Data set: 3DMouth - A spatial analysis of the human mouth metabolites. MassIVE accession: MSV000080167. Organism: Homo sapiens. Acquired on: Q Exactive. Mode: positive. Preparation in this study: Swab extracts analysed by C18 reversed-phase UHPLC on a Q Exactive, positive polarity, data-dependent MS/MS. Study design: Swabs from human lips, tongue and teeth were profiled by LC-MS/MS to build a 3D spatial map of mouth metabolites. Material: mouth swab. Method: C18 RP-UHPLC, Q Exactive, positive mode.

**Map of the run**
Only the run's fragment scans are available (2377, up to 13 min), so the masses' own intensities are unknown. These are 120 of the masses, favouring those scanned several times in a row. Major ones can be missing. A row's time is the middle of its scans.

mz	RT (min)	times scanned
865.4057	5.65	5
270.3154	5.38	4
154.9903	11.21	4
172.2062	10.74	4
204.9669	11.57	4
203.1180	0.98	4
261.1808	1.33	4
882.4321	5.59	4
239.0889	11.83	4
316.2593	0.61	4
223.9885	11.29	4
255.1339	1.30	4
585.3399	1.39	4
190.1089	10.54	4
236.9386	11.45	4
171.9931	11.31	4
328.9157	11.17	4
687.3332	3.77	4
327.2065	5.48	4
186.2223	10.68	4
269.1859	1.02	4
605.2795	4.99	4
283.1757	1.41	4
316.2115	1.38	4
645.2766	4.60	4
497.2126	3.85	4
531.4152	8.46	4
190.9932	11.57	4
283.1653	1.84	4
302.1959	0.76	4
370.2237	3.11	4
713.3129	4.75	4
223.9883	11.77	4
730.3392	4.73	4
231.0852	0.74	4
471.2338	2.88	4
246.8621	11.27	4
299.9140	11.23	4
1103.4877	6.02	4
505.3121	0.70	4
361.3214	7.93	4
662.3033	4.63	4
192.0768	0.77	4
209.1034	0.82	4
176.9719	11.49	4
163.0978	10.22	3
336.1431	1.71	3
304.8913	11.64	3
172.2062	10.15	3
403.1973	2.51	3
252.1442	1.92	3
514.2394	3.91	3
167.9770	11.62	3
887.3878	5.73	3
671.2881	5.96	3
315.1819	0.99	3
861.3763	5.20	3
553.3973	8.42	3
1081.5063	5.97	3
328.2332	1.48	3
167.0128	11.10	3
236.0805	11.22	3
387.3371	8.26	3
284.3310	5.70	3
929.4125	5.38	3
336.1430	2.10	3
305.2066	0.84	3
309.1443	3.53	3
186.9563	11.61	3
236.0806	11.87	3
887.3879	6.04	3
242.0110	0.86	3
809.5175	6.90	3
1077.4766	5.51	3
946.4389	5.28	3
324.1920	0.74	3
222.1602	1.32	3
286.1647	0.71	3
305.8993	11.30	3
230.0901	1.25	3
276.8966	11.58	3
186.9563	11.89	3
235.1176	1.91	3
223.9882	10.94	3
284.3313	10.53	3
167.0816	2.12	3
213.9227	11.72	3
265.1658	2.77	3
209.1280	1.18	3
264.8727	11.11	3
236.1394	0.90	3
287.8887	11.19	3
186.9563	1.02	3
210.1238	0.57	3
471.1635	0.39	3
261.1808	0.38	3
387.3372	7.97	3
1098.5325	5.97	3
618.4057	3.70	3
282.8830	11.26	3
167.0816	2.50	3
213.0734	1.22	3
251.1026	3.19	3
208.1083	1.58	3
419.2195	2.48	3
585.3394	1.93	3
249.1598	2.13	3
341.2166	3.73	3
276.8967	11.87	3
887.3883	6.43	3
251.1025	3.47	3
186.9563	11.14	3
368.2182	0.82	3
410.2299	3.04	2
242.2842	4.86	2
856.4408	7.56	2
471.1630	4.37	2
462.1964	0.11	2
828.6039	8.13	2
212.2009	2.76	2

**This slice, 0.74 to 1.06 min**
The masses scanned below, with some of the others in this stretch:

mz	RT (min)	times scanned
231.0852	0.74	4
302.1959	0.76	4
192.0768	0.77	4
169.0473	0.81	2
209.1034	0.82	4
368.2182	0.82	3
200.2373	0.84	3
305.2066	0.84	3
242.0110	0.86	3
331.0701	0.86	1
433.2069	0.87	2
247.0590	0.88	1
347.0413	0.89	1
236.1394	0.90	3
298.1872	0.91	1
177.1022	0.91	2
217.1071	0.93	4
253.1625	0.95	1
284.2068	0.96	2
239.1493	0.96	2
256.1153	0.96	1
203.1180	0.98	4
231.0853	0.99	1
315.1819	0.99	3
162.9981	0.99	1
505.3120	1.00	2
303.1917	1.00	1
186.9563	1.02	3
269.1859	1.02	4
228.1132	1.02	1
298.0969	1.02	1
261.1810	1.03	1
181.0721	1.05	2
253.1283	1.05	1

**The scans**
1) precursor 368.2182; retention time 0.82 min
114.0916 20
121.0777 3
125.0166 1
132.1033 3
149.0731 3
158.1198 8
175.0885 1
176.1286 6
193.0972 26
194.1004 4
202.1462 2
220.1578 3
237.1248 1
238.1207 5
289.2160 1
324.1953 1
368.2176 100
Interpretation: Ion formula probably C18H30N3O5+.

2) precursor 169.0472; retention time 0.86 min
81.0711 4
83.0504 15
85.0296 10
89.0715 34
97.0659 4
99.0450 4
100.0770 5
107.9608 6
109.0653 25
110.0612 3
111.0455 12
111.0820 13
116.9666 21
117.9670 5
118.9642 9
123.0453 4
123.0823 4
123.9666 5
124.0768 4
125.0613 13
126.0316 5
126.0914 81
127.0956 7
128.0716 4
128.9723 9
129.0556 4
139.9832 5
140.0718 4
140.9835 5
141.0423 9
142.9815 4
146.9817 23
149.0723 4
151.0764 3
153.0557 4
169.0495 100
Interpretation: Ion formula probably C6H10NaO4+.

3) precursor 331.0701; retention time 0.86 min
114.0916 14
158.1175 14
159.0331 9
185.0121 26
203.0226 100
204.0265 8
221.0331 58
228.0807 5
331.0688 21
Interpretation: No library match. Formula candidates: C12H16N2O7P+ 0.23; C13H16ClN2O6+ 0.10. Mass differences fit C6H10O4 to 185.0121.

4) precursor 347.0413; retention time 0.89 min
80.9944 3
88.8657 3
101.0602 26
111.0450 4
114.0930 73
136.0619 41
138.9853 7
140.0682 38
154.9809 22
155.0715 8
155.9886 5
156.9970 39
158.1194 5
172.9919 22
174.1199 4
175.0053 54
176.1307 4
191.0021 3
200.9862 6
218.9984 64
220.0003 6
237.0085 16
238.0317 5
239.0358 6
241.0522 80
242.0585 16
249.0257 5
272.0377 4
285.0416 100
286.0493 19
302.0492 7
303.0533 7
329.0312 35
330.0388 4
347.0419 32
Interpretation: Reads as iron adduct ion (FeC12H19O8+).

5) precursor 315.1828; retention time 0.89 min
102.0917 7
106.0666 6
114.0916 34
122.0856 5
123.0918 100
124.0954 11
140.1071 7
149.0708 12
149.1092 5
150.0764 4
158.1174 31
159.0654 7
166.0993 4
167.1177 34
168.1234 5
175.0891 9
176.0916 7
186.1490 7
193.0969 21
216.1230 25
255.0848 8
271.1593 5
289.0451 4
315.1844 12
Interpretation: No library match. Formula candidates: C17H23N4O2+ 0.15.

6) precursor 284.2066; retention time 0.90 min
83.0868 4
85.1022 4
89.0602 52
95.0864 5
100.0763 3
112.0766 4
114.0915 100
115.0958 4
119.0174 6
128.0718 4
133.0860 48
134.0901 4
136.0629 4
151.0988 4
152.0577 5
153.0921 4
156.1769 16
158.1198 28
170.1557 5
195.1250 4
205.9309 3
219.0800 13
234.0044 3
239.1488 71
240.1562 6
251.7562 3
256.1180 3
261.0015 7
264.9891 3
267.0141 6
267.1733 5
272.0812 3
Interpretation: Ion formula probably C12H30NO6+. Likely class: Organooxygen compounds. A better scan would help confirm this.

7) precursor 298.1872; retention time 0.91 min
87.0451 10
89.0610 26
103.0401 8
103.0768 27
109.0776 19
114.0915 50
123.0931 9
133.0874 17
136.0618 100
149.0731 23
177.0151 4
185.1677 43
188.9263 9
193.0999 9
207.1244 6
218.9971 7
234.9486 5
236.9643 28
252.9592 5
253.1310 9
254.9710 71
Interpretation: Ion formula probably C12H28NO7+. A better scan would help confirm this.

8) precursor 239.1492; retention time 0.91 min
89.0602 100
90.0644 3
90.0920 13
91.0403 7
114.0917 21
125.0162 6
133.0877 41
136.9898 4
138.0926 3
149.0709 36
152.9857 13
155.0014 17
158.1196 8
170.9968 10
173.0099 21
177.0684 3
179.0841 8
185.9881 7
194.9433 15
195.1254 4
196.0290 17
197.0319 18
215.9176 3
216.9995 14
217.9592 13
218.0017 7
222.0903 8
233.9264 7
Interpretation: Ion formula probably C10H23O6+. Much of the strong signal is not assigned to this ion.

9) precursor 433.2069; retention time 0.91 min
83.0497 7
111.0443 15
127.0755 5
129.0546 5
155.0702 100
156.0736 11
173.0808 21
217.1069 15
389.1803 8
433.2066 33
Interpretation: [M+H]+ of C20H32O10; best candidate, uncertain: 1,4,7,14,17,20-hexaoxacyclohexacosane-8,13,21,26-tetrone, O=C1CCCCC(=O)OCCOCCOC(=O)CCCCC(=O)OCCOCCO1. Likely class: Carboxylic acids and derivatives.
Possible structures for C20H32O10 [M+H]+ (probability):
1,4,7,14,17,20-hexaoxacyclohexacosane-8,13,21,26-tetrone, O=C1CCCCC(=O)OCCOCCOC(=O)CCCCC(=O)OCCOCCO1 0.67
none of these 0.33

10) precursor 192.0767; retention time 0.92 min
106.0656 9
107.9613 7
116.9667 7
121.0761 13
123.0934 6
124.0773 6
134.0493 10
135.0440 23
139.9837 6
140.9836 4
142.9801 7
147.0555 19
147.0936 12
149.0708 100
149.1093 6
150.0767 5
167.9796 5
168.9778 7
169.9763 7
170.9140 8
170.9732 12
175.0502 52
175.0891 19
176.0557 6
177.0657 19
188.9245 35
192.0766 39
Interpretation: C9H10N3O2+; most likely C9H9N3O2 as [M+H]+. No structure assigned.

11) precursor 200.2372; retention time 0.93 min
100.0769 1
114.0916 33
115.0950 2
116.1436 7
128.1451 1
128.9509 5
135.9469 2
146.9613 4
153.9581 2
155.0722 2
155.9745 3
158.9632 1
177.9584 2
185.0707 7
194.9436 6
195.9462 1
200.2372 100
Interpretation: Ion formula probably C13H30N+.

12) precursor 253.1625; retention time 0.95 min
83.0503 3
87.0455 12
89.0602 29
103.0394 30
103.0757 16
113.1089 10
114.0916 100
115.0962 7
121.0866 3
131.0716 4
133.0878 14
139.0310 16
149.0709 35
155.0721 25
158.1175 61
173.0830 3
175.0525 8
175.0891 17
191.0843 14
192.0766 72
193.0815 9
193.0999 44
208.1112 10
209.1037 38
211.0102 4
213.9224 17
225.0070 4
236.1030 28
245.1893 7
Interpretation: Ion formula probably C11H25O6+. A better scan would help confirm this. Much of the strong signal is not assigned to this ion.

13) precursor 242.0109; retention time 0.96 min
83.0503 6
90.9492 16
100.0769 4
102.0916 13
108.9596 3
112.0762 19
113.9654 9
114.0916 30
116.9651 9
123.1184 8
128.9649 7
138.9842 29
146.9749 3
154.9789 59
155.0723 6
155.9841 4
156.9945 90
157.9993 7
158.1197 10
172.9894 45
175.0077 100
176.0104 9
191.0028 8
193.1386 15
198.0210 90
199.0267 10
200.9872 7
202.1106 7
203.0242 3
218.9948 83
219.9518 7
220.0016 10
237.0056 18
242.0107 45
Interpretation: Reads as iron adduct ion (FeC8H12NO4+).

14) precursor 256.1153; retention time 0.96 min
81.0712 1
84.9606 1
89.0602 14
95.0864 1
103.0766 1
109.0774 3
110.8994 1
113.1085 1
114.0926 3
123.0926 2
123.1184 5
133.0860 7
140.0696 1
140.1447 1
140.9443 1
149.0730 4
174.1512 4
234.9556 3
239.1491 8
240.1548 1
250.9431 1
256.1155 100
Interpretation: C10H19NNaO5+; most likely C10H19NO5 as [M+Na]+. No structure assigned. A better scan would help confirm this.

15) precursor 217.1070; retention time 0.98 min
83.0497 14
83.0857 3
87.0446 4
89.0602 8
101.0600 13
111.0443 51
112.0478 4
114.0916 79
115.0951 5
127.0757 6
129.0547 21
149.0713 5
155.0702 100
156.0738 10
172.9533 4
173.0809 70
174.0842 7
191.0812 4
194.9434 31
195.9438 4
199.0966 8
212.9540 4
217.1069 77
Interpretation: Ion formula probably C10H17O5+. Likely class: Carboxylic acids and derivatives.

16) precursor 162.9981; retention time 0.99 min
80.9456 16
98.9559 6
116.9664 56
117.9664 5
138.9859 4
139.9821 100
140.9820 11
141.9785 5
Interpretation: Reads as inorganic or metal-containing ion.

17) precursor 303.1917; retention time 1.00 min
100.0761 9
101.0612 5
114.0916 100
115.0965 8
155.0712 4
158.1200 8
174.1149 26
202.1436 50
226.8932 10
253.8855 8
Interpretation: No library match. Formula candidates: C14H27N2O5+ 0.75. Top candidate: [M+H]+ of C14H26N2O5.

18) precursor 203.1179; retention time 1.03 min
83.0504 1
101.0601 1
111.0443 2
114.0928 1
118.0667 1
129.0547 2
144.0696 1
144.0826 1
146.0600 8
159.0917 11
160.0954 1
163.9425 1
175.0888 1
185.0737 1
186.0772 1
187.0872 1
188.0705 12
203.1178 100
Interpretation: Ion formula probably C12H15N2O+. A better scan would help confirm this.

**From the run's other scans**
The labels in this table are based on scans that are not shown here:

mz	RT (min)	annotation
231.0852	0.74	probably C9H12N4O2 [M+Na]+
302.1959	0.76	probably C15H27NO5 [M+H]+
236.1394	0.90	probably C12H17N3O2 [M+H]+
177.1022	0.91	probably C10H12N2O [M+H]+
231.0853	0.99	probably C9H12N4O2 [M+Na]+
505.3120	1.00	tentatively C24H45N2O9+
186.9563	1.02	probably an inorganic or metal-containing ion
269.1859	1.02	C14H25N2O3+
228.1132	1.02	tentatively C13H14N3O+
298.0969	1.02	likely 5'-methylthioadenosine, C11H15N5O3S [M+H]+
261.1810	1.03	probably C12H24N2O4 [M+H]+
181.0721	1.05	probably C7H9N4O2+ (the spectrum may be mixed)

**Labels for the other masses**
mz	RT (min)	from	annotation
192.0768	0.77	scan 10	probably C9H9N3O2 [M+H]+
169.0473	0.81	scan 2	tentatively C6H10NaO4+
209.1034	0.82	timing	probably [M+NH4]+ of the molecule that gives 192.0768 (C9H9N3O2)
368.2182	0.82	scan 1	tentatively C18H30N3O5+
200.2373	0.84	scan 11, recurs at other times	tentatively C13H30N+ (perhaps background, or a peak's tail)
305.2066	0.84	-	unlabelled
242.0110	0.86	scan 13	probably an iron adduct ion
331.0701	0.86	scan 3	unlabelled
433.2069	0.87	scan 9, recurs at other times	tentatively 1,4,7,14,17,20-hexaoxacyclohexacosane-8,13,21,26-tetrone, C20H32O10 [M+H]+, usually a lab contaminant (perhaps background, or a peak's tail)
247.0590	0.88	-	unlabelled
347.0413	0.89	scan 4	probably an iron adduct ion
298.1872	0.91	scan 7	tentatively C12H28NO7+
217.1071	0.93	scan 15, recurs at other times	tentatively C10H17O5+ (perhaps background, or a peak's tail)
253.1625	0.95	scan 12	tentatively C11H25O6+ (the spectrum may be mixed)
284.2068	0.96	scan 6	tentatively C12H30NO6+
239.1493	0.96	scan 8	tentatively C10H23O6+ (the spectrum may be mixed)
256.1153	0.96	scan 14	probably C10H19NO5 [M+Na]+
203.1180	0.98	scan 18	tentatively C12H15N2O+
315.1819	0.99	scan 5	unlabelled
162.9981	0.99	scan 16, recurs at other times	probably an inorganic or metal-containing ion (perhaps background, or a peak's tail)
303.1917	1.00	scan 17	unlabelled
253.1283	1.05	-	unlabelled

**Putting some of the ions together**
- At 0.77 min, 2 masses probably come from one molecule, C9H9N3O2: 192.0768 [M+H]+ and 209.1034 [M+NH4]+.